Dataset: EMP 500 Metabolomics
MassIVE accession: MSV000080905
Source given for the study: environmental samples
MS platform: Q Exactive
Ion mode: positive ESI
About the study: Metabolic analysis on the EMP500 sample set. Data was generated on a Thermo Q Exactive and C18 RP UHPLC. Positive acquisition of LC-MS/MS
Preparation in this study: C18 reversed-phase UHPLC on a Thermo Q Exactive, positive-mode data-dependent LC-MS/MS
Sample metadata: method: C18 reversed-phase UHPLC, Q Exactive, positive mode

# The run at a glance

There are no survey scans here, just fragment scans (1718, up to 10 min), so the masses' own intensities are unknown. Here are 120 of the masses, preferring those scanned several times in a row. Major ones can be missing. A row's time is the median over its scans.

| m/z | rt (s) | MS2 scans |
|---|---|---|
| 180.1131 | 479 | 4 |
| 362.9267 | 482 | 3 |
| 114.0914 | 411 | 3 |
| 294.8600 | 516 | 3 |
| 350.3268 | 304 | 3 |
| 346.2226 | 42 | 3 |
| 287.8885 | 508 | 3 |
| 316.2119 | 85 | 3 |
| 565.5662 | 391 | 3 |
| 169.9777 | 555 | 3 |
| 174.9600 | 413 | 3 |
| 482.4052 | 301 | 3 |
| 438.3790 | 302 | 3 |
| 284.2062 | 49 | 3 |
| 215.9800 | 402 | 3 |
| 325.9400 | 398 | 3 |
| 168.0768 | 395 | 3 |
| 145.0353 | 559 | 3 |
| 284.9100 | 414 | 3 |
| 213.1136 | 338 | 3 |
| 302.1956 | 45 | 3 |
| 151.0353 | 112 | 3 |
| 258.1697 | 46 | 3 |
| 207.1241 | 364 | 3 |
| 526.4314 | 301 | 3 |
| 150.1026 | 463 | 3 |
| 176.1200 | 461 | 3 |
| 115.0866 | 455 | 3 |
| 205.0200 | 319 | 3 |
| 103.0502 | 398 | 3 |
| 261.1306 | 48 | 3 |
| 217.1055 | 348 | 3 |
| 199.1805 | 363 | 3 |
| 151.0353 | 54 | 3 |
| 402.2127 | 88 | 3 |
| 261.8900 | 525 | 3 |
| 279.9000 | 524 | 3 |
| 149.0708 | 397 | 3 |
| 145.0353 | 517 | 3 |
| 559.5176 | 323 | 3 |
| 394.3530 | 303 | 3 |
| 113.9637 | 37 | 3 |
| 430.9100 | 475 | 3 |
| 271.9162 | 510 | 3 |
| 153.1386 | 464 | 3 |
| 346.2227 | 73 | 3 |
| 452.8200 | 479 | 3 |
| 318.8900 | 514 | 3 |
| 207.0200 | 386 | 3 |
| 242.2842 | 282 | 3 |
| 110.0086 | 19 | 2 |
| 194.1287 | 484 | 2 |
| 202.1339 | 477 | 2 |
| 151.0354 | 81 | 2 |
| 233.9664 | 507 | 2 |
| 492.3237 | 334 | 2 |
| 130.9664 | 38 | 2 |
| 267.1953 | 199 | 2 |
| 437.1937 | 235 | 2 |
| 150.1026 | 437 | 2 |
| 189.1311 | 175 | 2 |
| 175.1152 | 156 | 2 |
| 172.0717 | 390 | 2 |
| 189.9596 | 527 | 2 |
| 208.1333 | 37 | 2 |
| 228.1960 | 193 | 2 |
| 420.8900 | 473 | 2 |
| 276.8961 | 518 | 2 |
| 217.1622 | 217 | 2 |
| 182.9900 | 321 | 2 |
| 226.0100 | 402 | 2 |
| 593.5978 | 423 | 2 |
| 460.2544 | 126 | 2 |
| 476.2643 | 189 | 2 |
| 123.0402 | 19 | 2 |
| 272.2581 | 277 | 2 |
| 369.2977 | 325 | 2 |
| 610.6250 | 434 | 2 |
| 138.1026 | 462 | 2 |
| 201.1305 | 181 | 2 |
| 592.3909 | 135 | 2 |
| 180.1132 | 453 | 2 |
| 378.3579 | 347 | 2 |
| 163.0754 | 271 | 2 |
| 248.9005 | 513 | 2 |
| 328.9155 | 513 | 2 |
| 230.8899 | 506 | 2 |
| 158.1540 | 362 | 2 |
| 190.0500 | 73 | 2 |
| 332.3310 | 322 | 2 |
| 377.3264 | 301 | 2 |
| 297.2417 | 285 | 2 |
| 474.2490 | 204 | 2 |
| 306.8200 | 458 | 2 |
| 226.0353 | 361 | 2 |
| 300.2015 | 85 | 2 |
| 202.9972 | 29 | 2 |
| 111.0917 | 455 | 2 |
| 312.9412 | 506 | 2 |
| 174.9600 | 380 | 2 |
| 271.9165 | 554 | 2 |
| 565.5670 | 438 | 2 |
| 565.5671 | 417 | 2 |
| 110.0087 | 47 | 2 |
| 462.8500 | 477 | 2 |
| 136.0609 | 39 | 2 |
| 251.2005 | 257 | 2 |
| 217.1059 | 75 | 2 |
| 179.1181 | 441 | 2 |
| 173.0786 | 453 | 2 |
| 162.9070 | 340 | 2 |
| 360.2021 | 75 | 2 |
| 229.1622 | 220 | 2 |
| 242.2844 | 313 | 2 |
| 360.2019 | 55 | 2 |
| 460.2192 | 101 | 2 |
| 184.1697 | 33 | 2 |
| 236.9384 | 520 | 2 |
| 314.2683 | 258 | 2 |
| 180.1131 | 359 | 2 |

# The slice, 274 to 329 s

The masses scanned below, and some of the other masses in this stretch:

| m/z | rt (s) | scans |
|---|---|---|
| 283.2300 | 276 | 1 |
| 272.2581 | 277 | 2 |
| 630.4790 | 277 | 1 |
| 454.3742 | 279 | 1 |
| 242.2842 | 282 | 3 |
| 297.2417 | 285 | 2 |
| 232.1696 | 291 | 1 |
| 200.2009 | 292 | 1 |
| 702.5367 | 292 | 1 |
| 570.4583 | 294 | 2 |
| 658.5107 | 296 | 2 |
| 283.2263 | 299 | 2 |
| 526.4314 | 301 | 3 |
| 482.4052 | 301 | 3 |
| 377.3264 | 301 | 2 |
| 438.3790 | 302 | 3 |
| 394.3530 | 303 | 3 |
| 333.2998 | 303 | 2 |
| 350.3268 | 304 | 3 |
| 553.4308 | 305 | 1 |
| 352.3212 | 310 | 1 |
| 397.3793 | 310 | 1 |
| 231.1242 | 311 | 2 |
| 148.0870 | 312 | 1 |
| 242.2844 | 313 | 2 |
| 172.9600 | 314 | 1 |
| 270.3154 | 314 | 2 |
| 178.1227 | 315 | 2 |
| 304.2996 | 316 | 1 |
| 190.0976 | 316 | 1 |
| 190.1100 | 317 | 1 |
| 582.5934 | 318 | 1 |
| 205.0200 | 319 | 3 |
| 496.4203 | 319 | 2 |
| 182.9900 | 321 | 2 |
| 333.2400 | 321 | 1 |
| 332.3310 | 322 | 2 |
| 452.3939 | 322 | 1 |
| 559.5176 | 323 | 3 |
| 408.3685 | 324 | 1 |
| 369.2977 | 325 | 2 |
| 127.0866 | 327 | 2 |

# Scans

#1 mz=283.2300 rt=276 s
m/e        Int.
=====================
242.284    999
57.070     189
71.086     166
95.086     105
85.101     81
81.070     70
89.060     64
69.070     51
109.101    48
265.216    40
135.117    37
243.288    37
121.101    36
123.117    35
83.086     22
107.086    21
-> By mass alone: 81.070 C6H9+, 71.086 C5H11+, 69.070 C5H9+, 57.070 C4H9+. No confident formula. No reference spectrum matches.

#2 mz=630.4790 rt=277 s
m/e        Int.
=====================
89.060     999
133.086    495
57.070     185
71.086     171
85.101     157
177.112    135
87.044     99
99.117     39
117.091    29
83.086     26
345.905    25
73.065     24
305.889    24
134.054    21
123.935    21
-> Tentatively CCCCCCCCCCCOCCOCCOCCOCCOCCOCCOCCOCCOCCOCCO or a related isomer (C31H64O11, [M+NH4]+). Likely class: Organooxygen compounds.
Assigned peaks: 177.112 C8H17O4+ | 133.086 C6H13O3+ | 89.060 C4H9O2+ | 87.044 C4H7O2+ | 85.101 C6H13+ | 71.086 C5H11+ | 57.070 C4H9+

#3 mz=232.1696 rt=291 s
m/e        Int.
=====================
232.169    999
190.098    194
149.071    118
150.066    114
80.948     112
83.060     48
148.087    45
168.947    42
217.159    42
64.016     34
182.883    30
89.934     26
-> Tentative composition C15H22NO+. A better scan would help confirm this.

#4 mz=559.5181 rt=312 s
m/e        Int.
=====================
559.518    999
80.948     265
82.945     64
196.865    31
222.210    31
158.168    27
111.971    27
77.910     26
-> Ion formula C34H68N2NaO2+; adduct and structure open. Another ion of the same compound would help confirm this.

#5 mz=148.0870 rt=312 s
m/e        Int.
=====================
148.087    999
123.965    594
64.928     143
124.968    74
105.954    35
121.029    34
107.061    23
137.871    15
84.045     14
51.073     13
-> Tentative composition C8H10N3+. A better scan would help confirm this.

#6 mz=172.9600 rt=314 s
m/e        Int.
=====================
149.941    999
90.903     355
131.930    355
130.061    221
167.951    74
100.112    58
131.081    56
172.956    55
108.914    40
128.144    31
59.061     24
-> Reads as inorganic or metal-containing ion.

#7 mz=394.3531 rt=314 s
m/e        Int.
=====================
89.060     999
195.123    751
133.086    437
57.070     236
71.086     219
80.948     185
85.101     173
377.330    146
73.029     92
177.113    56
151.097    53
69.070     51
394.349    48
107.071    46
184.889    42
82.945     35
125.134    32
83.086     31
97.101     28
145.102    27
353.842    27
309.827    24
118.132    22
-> Likely formula C21H44O5 ([M+NH4]+, ion C21H48NO5+).
Assigned peaks: 394.349 C21H48NO5+ precursor | 195.123 C8H19O5+ | 151.097 C6H15O4+ | 107.071 C4H11O3+ | 85.101 C6H13+ | 73.029 C3H5O2+ | 71.086 C5H11+ | 69.070 C5H9+ | 57.070 C4H9+

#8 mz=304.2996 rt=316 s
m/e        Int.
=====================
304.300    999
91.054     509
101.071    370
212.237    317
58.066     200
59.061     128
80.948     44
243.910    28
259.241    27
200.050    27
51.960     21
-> [M]+ of C21H38N; probably Benzododecinium, CCCCCCCCCCCC[N+](C)(C)Cc1ccccc1 or a near isomer.
Assigned peaks: 304.300 C21H38N+ precursor | 259.241 C19H31+ (C2H7N lost) | 212.237 C14H30N+ (C7H8 lost) | 91.054 C7H7+ | 58.066 C3H8N+

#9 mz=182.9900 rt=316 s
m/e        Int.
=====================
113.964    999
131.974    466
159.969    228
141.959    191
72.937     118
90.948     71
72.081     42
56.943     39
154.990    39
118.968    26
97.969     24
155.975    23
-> Reads as inorganic or metal-containing ion.

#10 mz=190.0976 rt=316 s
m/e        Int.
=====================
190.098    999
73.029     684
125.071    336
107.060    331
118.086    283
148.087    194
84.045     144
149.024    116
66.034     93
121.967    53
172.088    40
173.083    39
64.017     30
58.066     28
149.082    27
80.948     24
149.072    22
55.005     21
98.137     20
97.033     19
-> Ion formula C10H12N3O+; adduct and structure open. A better scan would help confirm this.
Assigned peaks: 190.098 C10H12N3O+ precursor | 172.088 C10H10N3+ (H2O lost) | 148.087 C8H10N3+ (C2H2O lost) | 125.071 C6H9N2O+ (C4H3N lost) | 107.060 C6H7N2+ (C4H5NO lost) | 84.045 C4H6NO+ | 66.034 C4H4N+ | 58.066 C3H8N+
Candidates for C10H11N3O [M+H]+, with the chance of each: 10% Cc1cc(C)n2c(=O)cc(C)nc2n1 (in silico) | 90% not listed

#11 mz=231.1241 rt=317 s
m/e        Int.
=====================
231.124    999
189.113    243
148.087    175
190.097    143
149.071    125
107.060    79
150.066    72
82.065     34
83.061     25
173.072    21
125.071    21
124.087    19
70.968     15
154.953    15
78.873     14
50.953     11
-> Ion formula C12H15N4O+; adduct and structure open.
Assigned peaks: 231.124 C12H15N4O+ precursor | 190.097 C10H12N3O+ (C2H3N lost) | 189.113 C10H13N4+ (C2H2O lost) | 173.072 C10H9N2O+ (C2H6N2 lost) | 150.066 C7H8N3O+ (C5H7N lost) | 149.071 C8H9N2O+ (C4H6N2 lost) | 148.087 C8H10N3+ (C4H5NO lost) | 125.071 C6H9N2O+ | 124.087 C6H10N3+ | 107.060 C6H7N2+ | 83.061 C4H7N2+ | 82.065 C5H8N+

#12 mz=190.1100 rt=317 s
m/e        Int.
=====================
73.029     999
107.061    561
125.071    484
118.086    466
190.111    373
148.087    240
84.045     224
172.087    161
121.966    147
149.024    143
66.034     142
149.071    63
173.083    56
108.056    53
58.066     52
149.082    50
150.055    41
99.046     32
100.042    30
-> Tentative composition C9H12N5+. This spectrum alone may not be enough to confirm it.

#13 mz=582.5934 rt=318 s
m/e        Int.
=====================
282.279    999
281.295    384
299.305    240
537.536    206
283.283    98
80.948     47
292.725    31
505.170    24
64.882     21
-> Likely formula C36H72N2O2 ([M+NH4]+, ion C36H76N3O2+).
Assigned peaks: 537.536 C34H69N2O2+ (C2H7N lost) | 299.305 C18H39N2O+ | 282.279 C18H36NO+ | 281.295 C18H37N2+
Candidates for C36H72N2O2 [M+NH4]+, with the chance of each: 58% N-[2-(hexadecanoylamino)ethyl]octadecanamide, CCCCCCCCCCCCCCCCCC(=O)NCCNC(=O)CCCCCCCCCCCCCCC | 42% not listed

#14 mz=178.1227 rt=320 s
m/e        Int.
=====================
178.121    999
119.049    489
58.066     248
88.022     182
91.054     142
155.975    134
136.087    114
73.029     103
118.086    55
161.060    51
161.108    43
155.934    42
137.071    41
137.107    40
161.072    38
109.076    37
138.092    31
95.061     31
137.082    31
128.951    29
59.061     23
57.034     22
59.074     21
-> Ion formula C11H16NO+; adduct and structure open.
Assigned peaks: 178.121 C11H16NO+ precursor | 138.092 C8H12NO+ (C3H4 lost) | 119.049 C8H7O+ (C3H9N lost) | 91.054 C7H7+ (C4H9NO lost) | 58.066 C3H8N+ | 57.034 C3H5O+
Candidates for C11H16NO [M]+, with the chance of each: 40% trimethyl(phenacyl)azanium, C[N+](C)(C)CC(=O)c1ccccc1 | 14% (2-formylphenyl)methyl-trimethylazanium, C[N+](C)(C)Cc1ccccc1C=O | 10% (3-formylphenyl)methyl-trimethylazanium, C[N+](C)(C)Cc1cccc(C=O)c1 | 3% (4-formylphenyl)methyl-trimethylazanium, C[N+](C)(C)Cc1ccc(C=O)cc1 | 33% not listed

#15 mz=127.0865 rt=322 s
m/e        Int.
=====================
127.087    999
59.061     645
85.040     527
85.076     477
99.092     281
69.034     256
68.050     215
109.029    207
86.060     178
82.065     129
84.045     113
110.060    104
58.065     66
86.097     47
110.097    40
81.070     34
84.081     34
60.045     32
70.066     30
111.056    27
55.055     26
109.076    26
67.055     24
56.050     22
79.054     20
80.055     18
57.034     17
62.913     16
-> Likely formula C6H10N2O ([M+H]+, ion C6H11N2O+).
Assigned peaks: 127.087 C6H11N2O+ precursor | 111.056 C5H7N2O+ (CH4 lost) | 110.060 C6H8NO+ (NH3 lost) | 99.092 C5H11N2+ (CO lost) | 86.060 C4H8NO+ (C2H3N lost) | 85.076 C4H9N2+ (C2H2O lost) | 85.040 C3H5N2O+ (C3H6 lost) | 84.081 C5H10N+ (HNCO lost) | 84.045 C4H6NO+ (C2H5N lost) | 82.065 C5H8N+ (CH3NO lost) | 70.066 C4H8N+ (C2H3NO lost) | 69.034 C4H5O+ (C2H6N2 lost) | 68.050 C4H6N+ (C2H5NO lost) | 60.045 C2H6NO+ (C4H5N lost) | 59.061 C2H7N2+ (C4H4O lost) | 58.065 C3H8N+ (C3H3NO lost) | 55.055 C4H7+ (C2H4N2O lost)
Candidates for C6H10N2O [M+H]+, with the chance of each: 51% 2,4-dimethyl-4,5-dihydro-1H-pyrimidin-6-one, CC1=NC(C)CC(=O)N1 | 12% 2,5-dimethyl-4,5-dihydro-1H-pyrimidin-6-one, CC1=NCC(C)C(=O)N1 | 5% 2-methyl-1,4,5,6-tetrahydro-1,3-diazepin-7-one, CC1=NCCCC(=O)N1 | 32% not listed

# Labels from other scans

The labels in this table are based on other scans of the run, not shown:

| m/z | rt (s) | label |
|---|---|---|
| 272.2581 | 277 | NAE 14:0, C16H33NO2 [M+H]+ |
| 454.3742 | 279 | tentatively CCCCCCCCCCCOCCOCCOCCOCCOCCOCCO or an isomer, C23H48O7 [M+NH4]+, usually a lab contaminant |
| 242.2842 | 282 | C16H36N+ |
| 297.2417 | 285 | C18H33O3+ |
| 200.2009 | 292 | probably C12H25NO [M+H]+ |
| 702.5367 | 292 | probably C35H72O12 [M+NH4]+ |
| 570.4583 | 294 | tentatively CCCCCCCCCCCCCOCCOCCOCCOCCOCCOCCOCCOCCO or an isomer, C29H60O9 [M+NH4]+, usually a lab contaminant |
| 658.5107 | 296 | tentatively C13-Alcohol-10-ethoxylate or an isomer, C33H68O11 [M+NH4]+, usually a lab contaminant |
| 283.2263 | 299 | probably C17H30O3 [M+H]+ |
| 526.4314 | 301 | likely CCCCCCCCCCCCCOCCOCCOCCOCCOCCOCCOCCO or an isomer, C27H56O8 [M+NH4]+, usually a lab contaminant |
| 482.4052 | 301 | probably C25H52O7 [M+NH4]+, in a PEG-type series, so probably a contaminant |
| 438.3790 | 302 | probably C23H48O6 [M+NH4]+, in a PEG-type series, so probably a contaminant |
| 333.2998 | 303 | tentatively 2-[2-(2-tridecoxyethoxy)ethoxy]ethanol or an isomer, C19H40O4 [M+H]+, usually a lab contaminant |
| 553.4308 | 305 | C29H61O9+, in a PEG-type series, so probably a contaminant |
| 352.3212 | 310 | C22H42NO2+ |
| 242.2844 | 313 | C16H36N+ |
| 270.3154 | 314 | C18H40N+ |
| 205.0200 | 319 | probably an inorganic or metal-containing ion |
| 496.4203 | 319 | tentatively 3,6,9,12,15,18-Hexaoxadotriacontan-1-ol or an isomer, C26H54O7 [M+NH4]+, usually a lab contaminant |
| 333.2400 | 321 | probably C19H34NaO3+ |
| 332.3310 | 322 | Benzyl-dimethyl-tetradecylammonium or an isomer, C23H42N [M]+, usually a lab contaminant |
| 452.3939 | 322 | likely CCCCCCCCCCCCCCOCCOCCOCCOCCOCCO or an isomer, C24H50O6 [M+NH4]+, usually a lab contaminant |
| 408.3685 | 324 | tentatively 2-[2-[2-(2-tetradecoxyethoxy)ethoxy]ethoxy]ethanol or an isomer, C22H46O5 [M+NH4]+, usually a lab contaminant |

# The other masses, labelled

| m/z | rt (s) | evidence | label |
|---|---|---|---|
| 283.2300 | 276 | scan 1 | no label |
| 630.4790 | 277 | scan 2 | tentatively CCCCCCCCCCCOCCOCCOCCOCCOCCOCCOCCOCCOCCOCCO or an isomer, C31H64O11 [M+NH4]+, usually a lab contaminant |
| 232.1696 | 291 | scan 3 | tentatively C15H22NO+ |
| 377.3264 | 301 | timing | probably [M+H]+ of the molecule that gives 394.3530 (C21H44O5), in a PEG-type series, so probably a contaminant |
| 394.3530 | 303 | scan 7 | probably C21H44O5 [M+NH4]+, in a PEG-type series, so probably a contaminant |
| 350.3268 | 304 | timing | probably [M+NH4]+ of the molecule that gives 333.2998 (tentatively 2-[2-(2-tridecoxyethoxy)ethoxy]ethanol or an isomer), usually a lab contaminant |
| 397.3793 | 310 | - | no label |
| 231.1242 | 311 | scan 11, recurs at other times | C12H15N4O+ (perhaps background, or a peak's tail) |
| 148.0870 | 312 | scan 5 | tentatively C8H10N3+ |
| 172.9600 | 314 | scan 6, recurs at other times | probably an inorganic or metal-containing ion (perhaps background, or a peak's tail) |
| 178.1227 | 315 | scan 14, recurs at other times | C11H16NO+ (perhaps background, or a peak's tail) |
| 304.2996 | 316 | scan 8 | likely Benzododecinium or an isomer, C21H38N [M]+, usually a lab contaminant |
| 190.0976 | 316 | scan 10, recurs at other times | probably C10H12N3O+ (perhaps background, or a peak's tail) |
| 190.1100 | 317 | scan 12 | tentatively C9H12N5+ |
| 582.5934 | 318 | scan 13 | probably C36H72N2O2 [M+NH4]+ |
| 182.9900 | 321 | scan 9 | probably an inorganic or metal-containing ion |
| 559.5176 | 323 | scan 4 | probably C34H68N2NaO2+ |
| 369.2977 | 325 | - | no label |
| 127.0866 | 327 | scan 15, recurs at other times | probably C6H10N2O [M+H]+ (perhaps background, or a peak's tail) |

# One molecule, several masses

- At 303 s, 2 masses probably come from one molecule, C21H44O5, in a PEG-type series, so probably a contaminant: 394.3530 [M+NH4]+ and 377.3264 [M+H]+.
- At 303 s, 2 masses probably come from one molecule, tentatively 2-[2-(2-tridecoxyethoxy)ethoxy]ethanol or an isomer (C19H40O4), usually a lab contaminant: 333.2998 [M+H]+ and 350.3268 [M+NH4]+.